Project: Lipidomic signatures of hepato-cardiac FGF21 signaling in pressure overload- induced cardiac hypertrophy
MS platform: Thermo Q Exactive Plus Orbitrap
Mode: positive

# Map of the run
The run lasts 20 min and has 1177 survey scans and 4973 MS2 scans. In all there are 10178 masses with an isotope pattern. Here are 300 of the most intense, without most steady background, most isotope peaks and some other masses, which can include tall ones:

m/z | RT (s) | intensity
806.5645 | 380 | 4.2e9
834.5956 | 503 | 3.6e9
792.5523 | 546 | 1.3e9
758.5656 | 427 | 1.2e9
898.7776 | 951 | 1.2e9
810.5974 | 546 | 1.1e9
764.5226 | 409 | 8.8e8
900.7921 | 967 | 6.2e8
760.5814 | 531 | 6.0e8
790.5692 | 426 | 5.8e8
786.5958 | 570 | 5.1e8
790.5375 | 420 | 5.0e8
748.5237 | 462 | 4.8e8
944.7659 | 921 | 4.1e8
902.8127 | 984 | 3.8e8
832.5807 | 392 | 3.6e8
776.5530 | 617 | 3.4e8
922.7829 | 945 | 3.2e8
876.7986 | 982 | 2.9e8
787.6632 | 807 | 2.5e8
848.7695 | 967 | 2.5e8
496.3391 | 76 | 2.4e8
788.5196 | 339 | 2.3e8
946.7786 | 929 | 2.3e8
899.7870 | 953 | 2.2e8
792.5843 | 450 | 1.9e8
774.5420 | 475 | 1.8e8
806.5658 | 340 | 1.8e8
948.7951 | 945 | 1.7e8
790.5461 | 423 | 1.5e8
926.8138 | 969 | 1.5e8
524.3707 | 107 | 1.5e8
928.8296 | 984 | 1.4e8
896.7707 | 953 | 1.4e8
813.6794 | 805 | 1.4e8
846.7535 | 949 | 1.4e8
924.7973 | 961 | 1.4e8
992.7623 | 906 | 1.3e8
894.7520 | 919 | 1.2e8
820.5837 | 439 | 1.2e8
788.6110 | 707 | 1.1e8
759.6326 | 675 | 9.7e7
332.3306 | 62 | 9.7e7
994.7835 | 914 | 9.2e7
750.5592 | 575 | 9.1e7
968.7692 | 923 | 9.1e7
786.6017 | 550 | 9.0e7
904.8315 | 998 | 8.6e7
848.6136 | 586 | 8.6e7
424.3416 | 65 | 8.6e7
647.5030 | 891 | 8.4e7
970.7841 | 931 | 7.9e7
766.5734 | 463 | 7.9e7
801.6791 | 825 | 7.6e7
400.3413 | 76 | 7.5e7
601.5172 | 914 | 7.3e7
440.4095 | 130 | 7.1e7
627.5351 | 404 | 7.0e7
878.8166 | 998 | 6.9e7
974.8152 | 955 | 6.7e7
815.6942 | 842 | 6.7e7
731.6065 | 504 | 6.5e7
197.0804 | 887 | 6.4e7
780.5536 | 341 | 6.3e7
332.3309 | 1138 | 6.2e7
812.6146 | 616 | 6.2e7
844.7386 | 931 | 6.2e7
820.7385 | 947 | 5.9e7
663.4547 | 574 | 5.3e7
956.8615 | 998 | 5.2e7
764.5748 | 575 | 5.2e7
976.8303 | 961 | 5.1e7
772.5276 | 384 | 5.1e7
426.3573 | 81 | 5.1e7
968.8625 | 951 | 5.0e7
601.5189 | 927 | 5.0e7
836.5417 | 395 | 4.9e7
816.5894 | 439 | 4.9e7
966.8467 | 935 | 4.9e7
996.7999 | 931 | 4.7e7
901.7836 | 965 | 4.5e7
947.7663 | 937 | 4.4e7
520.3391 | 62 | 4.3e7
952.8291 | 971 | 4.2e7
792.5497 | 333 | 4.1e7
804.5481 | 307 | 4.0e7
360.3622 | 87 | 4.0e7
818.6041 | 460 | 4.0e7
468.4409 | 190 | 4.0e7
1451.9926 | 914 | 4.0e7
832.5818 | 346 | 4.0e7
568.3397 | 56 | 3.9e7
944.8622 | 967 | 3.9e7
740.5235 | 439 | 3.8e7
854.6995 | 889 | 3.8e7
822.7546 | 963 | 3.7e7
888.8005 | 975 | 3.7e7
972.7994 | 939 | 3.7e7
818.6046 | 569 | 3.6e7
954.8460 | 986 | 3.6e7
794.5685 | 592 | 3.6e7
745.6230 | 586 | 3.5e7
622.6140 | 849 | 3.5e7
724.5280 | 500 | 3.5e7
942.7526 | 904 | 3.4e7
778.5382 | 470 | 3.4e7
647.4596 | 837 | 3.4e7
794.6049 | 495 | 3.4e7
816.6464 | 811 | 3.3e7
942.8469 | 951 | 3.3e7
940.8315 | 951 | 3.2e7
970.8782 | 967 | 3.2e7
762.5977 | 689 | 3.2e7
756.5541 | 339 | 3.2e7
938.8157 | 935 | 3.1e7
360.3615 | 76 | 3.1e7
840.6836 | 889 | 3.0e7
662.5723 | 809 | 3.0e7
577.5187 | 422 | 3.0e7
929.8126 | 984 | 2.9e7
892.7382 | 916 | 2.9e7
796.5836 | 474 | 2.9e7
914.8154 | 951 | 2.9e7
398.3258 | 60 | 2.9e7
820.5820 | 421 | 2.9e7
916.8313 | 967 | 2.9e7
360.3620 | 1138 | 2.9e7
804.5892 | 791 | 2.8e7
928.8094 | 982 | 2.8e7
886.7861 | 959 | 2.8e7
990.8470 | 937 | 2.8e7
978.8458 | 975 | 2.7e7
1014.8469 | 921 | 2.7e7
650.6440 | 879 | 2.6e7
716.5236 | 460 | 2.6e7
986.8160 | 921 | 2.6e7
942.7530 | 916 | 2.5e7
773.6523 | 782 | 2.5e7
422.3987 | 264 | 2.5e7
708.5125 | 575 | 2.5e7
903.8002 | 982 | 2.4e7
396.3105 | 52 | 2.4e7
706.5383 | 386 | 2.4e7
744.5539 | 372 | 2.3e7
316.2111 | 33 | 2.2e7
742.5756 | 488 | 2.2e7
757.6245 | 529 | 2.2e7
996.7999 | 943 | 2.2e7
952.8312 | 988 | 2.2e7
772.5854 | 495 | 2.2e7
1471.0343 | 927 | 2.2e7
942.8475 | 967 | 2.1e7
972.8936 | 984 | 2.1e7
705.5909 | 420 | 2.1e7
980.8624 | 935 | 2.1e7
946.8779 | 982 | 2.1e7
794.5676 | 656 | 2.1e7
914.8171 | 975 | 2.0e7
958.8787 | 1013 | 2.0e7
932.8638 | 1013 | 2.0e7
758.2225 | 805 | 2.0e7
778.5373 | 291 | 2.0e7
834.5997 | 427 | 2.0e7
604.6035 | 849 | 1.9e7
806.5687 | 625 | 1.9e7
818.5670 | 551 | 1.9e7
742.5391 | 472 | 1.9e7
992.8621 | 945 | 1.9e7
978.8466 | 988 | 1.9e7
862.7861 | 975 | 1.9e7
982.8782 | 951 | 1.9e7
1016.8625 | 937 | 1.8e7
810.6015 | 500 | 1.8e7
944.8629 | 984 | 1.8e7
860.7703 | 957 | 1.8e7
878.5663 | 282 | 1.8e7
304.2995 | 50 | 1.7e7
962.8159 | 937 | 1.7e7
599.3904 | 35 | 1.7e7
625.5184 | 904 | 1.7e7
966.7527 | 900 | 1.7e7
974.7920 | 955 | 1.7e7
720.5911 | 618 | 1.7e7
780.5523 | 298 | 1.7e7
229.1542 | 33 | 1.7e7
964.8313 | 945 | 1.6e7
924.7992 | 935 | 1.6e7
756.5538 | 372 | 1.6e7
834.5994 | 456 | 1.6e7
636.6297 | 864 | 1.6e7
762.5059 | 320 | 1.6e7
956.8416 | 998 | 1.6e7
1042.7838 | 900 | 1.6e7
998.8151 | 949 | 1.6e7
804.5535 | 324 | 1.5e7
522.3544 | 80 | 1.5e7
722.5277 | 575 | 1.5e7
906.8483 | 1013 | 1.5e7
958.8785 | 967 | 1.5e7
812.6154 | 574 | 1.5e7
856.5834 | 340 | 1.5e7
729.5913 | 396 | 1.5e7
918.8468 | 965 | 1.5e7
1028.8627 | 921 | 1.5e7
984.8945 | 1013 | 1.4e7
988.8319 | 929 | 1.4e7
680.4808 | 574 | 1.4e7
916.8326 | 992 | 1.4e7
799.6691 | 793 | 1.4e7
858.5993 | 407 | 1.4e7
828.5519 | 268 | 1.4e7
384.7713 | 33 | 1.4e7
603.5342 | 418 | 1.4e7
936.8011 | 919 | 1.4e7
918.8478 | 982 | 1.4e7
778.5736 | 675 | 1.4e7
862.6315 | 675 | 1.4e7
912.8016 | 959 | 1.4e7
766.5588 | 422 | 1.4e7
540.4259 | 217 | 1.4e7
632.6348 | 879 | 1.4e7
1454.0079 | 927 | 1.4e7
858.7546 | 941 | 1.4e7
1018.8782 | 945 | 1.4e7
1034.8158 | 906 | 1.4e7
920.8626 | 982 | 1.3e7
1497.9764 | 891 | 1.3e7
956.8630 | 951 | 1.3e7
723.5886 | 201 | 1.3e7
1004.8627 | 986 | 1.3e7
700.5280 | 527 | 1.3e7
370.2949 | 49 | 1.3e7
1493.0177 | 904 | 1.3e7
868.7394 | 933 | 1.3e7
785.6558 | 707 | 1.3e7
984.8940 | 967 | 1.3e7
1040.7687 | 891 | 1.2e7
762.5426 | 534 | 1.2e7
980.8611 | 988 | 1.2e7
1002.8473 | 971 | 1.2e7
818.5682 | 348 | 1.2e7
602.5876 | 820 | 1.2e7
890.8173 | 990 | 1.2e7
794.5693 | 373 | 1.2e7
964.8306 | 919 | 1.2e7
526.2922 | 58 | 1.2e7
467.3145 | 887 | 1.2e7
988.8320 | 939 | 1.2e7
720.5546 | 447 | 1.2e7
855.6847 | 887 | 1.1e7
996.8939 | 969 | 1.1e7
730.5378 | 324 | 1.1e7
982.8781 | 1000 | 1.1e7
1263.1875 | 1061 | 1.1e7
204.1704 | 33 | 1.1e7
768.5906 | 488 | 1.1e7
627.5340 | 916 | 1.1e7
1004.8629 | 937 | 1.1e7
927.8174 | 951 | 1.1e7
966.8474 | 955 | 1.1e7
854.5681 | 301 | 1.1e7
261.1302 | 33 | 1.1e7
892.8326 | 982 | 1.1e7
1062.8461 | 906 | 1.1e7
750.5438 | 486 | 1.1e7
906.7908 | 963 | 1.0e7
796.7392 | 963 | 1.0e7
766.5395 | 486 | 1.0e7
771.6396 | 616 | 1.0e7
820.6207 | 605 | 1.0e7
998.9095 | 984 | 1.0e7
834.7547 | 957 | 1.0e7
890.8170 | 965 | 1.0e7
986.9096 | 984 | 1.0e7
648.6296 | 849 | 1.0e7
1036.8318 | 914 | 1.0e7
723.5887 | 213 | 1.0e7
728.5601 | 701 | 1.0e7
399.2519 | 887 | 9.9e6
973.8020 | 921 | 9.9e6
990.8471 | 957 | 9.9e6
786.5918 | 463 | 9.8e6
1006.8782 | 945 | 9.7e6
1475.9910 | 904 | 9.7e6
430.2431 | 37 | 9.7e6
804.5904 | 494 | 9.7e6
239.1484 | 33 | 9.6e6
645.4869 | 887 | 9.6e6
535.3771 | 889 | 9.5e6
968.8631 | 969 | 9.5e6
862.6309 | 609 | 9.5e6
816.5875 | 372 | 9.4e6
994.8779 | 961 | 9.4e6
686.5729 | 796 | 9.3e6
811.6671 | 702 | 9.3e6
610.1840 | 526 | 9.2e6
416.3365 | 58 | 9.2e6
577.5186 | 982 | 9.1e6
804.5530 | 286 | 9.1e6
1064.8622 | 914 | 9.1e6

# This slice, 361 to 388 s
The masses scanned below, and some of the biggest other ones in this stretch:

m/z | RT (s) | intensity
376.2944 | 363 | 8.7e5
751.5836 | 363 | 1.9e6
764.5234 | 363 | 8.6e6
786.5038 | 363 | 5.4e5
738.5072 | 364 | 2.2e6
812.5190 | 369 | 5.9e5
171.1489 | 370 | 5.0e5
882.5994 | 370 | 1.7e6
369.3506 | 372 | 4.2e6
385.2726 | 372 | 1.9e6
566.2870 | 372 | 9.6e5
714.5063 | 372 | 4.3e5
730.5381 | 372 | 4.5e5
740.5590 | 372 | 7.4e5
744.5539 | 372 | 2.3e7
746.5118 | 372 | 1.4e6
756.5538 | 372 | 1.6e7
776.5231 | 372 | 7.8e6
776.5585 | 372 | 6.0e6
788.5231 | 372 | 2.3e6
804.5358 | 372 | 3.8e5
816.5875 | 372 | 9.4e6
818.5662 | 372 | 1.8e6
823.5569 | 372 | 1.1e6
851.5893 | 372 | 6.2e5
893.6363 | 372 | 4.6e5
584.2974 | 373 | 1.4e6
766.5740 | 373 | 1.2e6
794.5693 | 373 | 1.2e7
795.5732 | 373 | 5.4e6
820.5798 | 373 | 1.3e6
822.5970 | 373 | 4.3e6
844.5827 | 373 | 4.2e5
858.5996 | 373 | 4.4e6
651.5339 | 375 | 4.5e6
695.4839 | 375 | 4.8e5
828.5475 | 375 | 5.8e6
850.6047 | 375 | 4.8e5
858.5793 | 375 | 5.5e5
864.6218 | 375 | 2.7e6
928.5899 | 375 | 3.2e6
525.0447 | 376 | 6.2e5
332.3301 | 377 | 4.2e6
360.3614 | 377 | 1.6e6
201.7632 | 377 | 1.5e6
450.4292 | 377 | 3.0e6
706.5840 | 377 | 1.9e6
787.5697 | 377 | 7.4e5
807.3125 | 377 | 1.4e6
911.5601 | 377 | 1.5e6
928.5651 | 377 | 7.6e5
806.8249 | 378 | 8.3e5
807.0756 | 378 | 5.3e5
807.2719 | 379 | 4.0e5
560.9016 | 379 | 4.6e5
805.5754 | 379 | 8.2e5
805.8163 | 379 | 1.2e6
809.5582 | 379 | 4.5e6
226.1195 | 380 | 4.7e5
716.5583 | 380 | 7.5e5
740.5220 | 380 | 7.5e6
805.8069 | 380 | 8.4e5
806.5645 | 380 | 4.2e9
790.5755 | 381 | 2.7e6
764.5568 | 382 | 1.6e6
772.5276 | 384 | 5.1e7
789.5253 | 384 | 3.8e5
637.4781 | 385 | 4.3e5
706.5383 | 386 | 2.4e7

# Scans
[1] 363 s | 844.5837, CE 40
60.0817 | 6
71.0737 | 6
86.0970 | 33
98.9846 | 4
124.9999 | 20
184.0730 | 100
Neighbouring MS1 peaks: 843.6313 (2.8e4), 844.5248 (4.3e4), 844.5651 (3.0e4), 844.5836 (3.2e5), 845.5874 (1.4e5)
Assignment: Ion formula C47H84NNaO8P+; adduct and structure open. Another ion of the same compound would help confirm this.
Peaks: 60.0817 C3H10N+; 86.0970 C5H12N+

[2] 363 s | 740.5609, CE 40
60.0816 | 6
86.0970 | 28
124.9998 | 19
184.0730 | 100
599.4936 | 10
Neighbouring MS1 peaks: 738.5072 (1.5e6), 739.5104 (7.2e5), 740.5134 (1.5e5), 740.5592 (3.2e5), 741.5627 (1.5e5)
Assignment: [M+H]+ of PC O-34:4, C42H78NO7P (rule-based lipid annotation).
Peaks: 60.0816 C3H10N+; 86.0970 C5H12N+; 124.9998 C2H6O4P+; 184.0730 C5H15NO4P+

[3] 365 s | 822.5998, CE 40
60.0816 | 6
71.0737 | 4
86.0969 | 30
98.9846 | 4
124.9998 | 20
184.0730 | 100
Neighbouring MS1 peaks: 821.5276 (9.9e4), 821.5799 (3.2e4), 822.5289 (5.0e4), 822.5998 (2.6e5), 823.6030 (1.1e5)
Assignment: Ion formula C47H85NO8P+; adduct and structure open.
Peaks: 60.0816 C3H10N+; 86.0969 C5H12N+; 98.9846 H4O4P+; 124.9998 C2H6O4P+; 184.0730 C5H15NO4P+

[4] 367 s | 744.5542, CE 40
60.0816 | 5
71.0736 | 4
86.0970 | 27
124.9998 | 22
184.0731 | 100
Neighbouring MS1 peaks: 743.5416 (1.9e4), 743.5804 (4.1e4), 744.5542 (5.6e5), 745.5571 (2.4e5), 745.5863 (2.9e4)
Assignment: Ion formula C41H79NO8P+; adduct and structure open.
Peaks: 60.0816 C3H10N+; 86.0970 C5H12N+; 124.9998 C2H6O4P+; 184.0731 C5H15NO4P+

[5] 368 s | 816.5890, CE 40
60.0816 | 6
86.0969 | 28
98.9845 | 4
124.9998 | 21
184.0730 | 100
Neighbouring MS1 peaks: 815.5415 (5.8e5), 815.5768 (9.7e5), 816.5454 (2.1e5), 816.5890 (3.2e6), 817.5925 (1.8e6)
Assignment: ether phosphatidylcholine; PC O-40:8; C48H82NO7P; [M+H]+.
Peaks: 60.0816 C3H10N+; 86.0969 C5H12N+; 98.9845 H4O4P+; 124.9998 C2H6O4P+; 184.0730 C5H15NO4P+

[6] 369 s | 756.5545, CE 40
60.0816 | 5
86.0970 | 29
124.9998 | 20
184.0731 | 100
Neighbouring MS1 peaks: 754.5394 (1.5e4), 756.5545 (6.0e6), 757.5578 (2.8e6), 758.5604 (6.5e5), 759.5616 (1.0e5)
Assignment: [M+H]+ of PC 34:3, C42H78NO8P (rule-based lipid annotation).
Peaks: 60.0816 C3H10N+; 86.0970 C5H12N+; 124.9998 C2H6O4P+; 184.0731 C5H15NO4P+

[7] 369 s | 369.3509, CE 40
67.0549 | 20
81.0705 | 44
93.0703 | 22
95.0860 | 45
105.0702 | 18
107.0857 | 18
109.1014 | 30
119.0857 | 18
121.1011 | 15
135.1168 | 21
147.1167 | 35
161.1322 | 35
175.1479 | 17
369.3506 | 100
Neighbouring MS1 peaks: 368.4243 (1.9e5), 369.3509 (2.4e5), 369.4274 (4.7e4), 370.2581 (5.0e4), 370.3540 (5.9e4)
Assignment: Ion formula C27H45+; adduct and structure open. Likely class: Steroids and steroid derivatives.
Peaks: 67.0549 C5H7+; 81.0705 C6H9+; 93.0703 C7H9+; 95.0860 C7H11+; 105.0702 C8H9+; 107.0857 C8H11+; 109.1014 C8H13+; 119.0857 C9H11+; 121.1011 C9H13+; 135.1168 C10H15+; 147.1167 C11H15+; 161.1322 C12H17+; 175.1479 C13H19+ (C14H26 lost); 369.3506 precursor

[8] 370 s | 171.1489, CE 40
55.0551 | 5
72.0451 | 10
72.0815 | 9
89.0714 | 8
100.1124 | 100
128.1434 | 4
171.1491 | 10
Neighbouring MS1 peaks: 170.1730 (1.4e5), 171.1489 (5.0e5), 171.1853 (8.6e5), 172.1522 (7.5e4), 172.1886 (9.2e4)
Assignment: Likely formula C9H18N2O ([M+H]+, ion C9H19N2O+).
Structure candidates for C9H18N2O [M+H]+, most likely first: 3-amino-N-cyclohexylpropanamide, NCCC(=O)NC1CCCCC1, p=0.04; 1-Cyclohexyl-3-ethylurea, CCNC(=O)NC1CCCCC1, p=0.04; 2-amino-N-cyclohexylpropanamide, CC(N)C(=O)NC1CCCCC1, p=0.03; other, p=0.89
Peaks: 55.0551 C4H7+ (C5H12N2O lost); 72.0451 C3H6NO+ (C6H13N lost); 72.0815 C4H10N+ (C5H9NO lost); 89.0714 C3H9N2O+ (C6H10 lost); 100.1124 C6H14N+ (C3H5NO lost); 128.1434 C8H18N+ (HNCO lost); 171.1491 precursor

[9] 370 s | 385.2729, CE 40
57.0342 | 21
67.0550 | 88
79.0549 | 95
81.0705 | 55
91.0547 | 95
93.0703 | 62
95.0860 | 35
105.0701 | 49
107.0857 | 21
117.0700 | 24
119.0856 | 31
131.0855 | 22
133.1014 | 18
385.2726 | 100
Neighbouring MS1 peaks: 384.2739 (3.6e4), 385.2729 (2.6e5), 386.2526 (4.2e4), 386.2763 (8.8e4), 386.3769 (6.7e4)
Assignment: Ion formula C25H37O3+; adduct and structure open.
Peaks: 57.0342 C3H5O+; 67.0550 C5H7+; 79.0549 C6H7+; 81.0705 C6H9+; 91.0547 C7H7+; 93.0703 C7H9+; 95.0860 C7H11+; 105.0701 C8H9+; 107.0857 C8H11+; 117.0700 C9H9+; 119.0856 C9H11+; 131.0855 C10H11+; 133.1014 C10H13+; 385.2726 precursor

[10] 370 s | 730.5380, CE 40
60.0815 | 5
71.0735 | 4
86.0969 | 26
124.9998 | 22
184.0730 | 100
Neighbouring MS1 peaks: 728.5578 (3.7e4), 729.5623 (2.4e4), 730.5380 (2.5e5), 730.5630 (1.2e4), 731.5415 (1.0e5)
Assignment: [M+H]+ of PC 32:2, C40H76NO8P (rule-based lipid annotation).
Peaks: 60.0815 C3H10N+; 86.0969 C5H12N+; 124.9998 C2H6O4P+; 184.0730 C5H15NO4P+

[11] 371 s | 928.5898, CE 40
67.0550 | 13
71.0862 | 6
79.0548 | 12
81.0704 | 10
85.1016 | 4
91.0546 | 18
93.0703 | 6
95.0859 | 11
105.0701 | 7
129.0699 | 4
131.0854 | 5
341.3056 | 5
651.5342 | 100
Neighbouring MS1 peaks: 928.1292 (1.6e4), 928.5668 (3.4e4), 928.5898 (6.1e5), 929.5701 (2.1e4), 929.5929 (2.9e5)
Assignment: Level 3: PI 40:6 | C49H83O13P | [M+NH4]+. Only the total of carbons and double bonds is known.
Peaks: 67.0550 C5H7+; 71.0862 C5H11+; 79.0548 C6H7+; 81.0704 C6H9+; 85.1016 C6H13+; 91.0546 C7H7+; 93.0703 C7H9+; 95.0859 C7H11+; 105.0701 C8H9+; 129.0699 C10H9+; 131.0854 C10H11+; 341.3056 C21H41O3+

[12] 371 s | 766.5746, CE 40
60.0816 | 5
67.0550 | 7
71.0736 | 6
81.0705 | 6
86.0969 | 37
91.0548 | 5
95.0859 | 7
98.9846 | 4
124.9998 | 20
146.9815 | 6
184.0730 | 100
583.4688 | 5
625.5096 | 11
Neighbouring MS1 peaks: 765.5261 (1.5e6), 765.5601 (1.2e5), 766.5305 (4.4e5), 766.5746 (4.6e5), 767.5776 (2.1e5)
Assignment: Ion formula C44H81NO7P+; adduct and structure open. Likely class: Glycerophospholipids.
Peaks: 60.0816 C3H10N+; 67.0550 C5H7+; 81.0705 C6H9+; 86.0969 C5H12N+; 91.0548 C7H7+; 95.0859 C7H11+; 98.9846 H4O4P+; 124.9998 C2H6O4P+; 184.0730 C5H15NO4P+; 583.4688 C31H68O7P+ (C13H13N lost)

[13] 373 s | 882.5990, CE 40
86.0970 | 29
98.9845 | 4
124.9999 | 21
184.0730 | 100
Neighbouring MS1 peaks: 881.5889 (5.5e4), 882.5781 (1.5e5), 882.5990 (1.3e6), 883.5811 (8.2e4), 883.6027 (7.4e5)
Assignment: [M+H]+ of PC 44:10, C52H84NO8P (rule-based lipid annotation). Only the total of carbons and double bonds is known.
Peaks: 86.0970 C5H12N+; 98.9845 H4O4P+; 124.9999 C2H6O4P+; 184.0730 C5H15NO4P+

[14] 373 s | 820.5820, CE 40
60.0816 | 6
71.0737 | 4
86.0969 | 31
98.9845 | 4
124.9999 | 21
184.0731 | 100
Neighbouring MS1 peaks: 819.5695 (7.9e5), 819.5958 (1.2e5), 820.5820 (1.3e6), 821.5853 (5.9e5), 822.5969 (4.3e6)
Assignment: Ion formula C47H83NO8P+; adduct and structure open.
Peaks: 60.0816 C3H10N+; 86.0969 C5H12N+; 98.9845 H4O4P+; 124.9999 C2H6O4P+; 184.0731 C5H15NO4P+

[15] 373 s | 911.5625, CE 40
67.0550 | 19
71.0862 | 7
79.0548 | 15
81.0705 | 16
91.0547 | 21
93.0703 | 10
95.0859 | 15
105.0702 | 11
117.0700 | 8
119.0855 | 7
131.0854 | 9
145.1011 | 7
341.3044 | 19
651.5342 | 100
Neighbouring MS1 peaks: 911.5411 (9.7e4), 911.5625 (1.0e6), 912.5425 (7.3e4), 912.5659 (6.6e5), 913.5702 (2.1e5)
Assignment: Elutes with scan 11, and together they fit one molecule, C49H83O13P, as [M+NH4]+ there and [M+H]+ here. [M+H]+ of PI 40:6, C49H83O13P.
Peaks: 67.0550 C5H7+; 71.0862 C5H11+; 79.0548 C6H7+; 81.0705 C6H9+; 91.0547 C7H7+; 93.0703 C7H9+; 95.0859 C7H11+; 105.0702 C8H9+; 117.0700 C9H9+; 119.0855 C9H11+; 131.0854 C10H11+; 145.1011 C11H13+; 341.3044 C21H41O3+

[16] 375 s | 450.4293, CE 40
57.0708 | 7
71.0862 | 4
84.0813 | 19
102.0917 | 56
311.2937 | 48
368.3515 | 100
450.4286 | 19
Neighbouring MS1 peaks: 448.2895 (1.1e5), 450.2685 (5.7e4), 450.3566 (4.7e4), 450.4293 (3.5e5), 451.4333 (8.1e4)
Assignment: Ion formula C29H56NO2+; adduct and structure open.
Peaks: 57.0708 C4H9+; 71.0862 C5H11+; 84.0813 C5H10N+; 102.0917 C5H12NO+; 311.2937 C20H39O2+ (C9H17N lost); 368.3515 C23H46NO2+ (C6H10 lost); 450.4286 precursor

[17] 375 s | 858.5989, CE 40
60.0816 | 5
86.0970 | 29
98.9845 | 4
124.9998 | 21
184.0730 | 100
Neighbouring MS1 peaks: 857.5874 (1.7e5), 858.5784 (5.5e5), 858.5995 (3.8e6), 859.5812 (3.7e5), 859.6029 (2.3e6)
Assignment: Level 3: PC 42:8 | C50H84NO8P | [M+H]+. Only the total of carbons and double bonds is known.
Peaks: 60.0816 C3H10N+; 86.0970 C5H12N+; 98.9845 H4O4P+; 124.9998 C2H6O4P+; 184.0730 C5H15NO4P+

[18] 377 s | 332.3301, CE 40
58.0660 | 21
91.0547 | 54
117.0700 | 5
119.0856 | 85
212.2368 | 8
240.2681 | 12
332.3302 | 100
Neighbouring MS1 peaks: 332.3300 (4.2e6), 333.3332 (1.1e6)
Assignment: Tentative composition C23H42N+.
Peaks: 58.0660 C3H8N+; 91.0547 C7H7+; 117.0700 C9H9+; 119.0856 C9H11+; 212.2368 C14H30N+ (C9H12 lost); 240.2681 C16H34N+ (C7H8 lost); 332.3302 precursor

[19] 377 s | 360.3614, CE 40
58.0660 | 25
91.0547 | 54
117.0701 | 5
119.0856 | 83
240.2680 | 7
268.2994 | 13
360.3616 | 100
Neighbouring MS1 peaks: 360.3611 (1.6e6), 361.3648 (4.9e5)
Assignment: Likely formula C25H46N ([M]+, ion C25H46N+). Likely class: Benzene and substituted derivatives.
Structure candidates for C25H46N [M]+, most likely first: (4-ethylphenyl)methyl-dimethyl-tetradecylazanium, CCCCCCCCCCCCCC[N+](C)(C)Cc1ccc(CC)cc1, p=0.49; Cetalkonium, CCCCCCCCCCCCCCCC[N+](C)(C)Cc1ccccc1, p=0.13; other, p=0.38
Peaks: 58.0660 C3H8N+; 91.0547 C7H7+; 117.0701 C9H9+; 119.0856 C9H11+; 240.2680 C16H34N+ (C9H12 lost); 268.2994 C18H38N+ (C7H8 lost); 360.3616 precursor

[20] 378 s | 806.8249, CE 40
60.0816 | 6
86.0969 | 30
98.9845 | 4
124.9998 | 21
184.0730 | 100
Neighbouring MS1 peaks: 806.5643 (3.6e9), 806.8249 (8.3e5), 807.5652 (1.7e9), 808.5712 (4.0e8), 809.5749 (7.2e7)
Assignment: Fragments with one fitting formula: 86.0969 C5H12N+, 60.0816 C3H10N+. Formula: undetermined. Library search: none. The spectrum may be mixed.

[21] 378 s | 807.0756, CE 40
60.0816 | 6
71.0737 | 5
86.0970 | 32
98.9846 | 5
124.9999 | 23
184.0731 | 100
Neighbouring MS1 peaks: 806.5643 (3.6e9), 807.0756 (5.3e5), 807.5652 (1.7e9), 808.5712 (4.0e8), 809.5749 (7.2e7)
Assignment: Fragments with one fitting formula: 86.0970 C5H12N+, 60.0816 C3H10N+. Formula: undetermined. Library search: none. The spectrum may be mixed.

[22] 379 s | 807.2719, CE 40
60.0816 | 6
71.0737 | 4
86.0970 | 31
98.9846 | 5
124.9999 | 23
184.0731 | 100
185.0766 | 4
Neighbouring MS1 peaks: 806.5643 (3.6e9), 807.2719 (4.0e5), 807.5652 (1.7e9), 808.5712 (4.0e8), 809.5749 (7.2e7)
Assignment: Fragments with one fitting formula: 86.0970 C5H12N+, 60.0816 C3H10N+. Formula: undetermined. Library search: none. The spectrum may be mixed.

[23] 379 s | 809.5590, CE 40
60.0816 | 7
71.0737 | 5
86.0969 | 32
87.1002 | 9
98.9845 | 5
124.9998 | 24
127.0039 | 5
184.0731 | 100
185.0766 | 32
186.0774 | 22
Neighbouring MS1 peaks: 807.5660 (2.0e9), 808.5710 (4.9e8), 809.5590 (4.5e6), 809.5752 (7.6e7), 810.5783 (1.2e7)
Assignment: Fragments with one fitting formula: 86.0969 C5H12N+, 60.0816 C3H10N+. Formula: undetermined. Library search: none. The spectrum may be mixed.

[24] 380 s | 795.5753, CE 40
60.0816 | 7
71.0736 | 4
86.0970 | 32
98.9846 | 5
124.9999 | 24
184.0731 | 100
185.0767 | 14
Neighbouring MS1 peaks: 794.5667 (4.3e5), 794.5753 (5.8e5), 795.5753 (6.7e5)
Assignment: Tentative composition C45H81NO8P+.

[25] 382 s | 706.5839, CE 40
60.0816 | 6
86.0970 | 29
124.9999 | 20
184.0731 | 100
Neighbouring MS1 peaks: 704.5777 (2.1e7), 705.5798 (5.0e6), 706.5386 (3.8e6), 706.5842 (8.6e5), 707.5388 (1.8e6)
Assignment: Fragments with one fitting formula: 86.0970 C5H12N+, 60.0816 C3H10N+. Candidate ion formulas, none certain: C38H81N3O6P+ 0.24. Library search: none. The spectrum may be mixed.

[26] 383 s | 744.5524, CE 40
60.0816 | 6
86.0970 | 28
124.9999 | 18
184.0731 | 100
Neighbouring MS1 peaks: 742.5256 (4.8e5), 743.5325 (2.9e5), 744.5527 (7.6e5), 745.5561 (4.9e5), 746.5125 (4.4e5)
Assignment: Ion formula C41H79NO8P+; adduct and structure open.
Peaks: 60.0816 C3H10N+; 86.0970 C5H12N+; 124.9999 C2H6O4P+; 184.0731 C5H15NO4P+

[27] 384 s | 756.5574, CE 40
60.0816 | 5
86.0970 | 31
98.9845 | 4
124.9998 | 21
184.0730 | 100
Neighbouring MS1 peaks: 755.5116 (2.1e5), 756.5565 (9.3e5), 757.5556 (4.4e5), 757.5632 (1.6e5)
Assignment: Lipid: PC 34:3 (C42H78NO8P, [M+H]+).
Peaks: 60.0816 C3H10N+; 86.0970 C5H12N+; 98.9845 H4O4P+; 124.9998 C2H6O4P+; 184.0730 C5H15NO4P+

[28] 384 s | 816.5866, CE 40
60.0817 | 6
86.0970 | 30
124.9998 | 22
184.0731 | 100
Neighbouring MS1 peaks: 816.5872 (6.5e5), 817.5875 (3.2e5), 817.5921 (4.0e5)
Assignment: [M+H]+ of PC O-40:8, C48H82NO7P (rule-based lipid annotation).
Peaks: 60.0817 C3H10N+; 86.0970 C5H12N+; 124.9998 C2H6O4P+; 184.0731 C5H15NO4P+

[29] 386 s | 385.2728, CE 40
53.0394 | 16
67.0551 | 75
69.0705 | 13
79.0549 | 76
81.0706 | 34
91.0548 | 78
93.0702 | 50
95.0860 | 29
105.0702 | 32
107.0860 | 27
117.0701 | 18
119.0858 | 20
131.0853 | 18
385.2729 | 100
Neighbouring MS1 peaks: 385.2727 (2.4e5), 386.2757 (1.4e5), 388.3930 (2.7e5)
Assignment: Ion formula C25H37O3+; adduct and structure open.
Peaks: 53.0394 C4H5+; 67.0551 C5H7+; 69.0705 C5H9+; 79.0549 C6H7+; 81.0706 C6H9+; 91.0548 C7H7+; 93.0702 C7H9+; 95.0860 C7H11+; 105.0702 C8H9+; 107.0860 C8H11+; 117.0701 C9H9+; 119.0858 C9H11+; 131.0853 C10H11+; 385.2729 precursor

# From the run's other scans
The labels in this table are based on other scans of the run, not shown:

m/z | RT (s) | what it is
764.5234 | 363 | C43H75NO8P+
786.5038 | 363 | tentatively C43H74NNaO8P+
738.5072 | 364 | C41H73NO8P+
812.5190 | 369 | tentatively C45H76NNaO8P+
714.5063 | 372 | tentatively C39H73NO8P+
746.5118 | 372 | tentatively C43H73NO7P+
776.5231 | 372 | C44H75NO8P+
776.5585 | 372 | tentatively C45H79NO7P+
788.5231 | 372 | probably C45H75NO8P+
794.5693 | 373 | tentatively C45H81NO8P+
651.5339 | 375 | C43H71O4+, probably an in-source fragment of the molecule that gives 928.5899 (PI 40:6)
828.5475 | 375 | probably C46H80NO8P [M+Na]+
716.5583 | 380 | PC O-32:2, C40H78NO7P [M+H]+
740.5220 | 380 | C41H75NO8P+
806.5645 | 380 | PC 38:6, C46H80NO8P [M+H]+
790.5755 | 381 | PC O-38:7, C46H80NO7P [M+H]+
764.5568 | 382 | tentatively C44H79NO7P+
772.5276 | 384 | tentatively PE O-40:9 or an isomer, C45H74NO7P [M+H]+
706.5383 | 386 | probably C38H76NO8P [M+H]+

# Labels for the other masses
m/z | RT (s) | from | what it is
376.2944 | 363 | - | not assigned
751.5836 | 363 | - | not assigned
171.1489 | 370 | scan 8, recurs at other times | probably C9H18N2O [M+H]+ (perhaps background, or a peak's tail)
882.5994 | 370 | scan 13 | PC 44:10, C52H84NO8P [M+H]+
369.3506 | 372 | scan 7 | C27H45+
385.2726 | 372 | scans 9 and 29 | C25H37O3+
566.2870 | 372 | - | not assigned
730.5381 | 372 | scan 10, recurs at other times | PC 32:2, C40H76NO8P [M+H]+ (perhaps background, or a peak's tail)
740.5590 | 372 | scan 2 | PC O-34:4, C42H78NO7P [M+H]+
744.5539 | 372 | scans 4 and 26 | C41H79NO8P+
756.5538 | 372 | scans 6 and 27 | PC 34:3, C42H78NO8P [M+H]+
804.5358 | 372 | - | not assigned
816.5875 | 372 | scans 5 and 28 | PC O-40:8, C48H82NO7P [M+H]+
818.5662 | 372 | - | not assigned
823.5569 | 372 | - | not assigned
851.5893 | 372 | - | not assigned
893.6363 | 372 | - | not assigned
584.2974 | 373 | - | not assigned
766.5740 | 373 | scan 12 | C44H81NO7P+
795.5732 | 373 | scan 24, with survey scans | probably an isotope peak of 794.5693
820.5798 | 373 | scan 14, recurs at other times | C47H83NO8P+ (perhaps background, or a peak's tail)
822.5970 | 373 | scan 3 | C47H85NO8P+
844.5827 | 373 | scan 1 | probably C47H84NNaO8P+
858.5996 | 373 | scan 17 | PC 42:8, C50H84NO8P [M+H]+
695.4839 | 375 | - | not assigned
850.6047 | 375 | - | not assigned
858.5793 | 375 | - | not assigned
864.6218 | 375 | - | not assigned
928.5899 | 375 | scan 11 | PI 40:6, C49H83O13P [M+NH4]+
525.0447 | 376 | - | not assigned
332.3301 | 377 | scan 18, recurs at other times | tentatively C23H42N+ (perhaps background, or a peak's tail)
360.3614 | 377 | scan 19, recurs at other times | probably C25H46N [M]+ (perhaps background, or a peak's tail)
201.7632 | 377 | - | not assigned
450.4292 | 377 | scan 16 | C29H56NO2+
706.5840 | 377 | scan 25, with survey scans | probably an isotope peak of 703.5751
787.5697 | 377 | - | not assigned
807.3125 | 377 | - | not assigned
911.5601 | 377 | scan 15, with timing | probably [M+H]+ of the molecule that gives 928.5899 (PI 40:6)
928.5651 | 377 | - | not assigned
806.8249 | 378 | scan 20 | not assigned
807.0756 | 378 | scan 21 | not assigned
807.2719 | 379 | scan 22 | not assigned
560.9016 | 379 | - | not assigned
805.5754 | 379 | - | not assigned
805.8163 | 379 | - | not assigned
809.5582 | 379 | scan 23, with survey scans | probably an isotope peak of 806.5645
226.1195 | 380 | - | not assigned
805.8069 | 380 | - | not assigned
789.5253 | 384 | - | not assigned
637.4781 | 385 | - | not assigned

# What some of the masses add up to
- At 375 s, 3 masses probably come from one molecule, PI 40:6 (C49H83O13P): 928.5899 [M+NH4]+, 911.5601 [M+H]+ and 651.5339 fragment.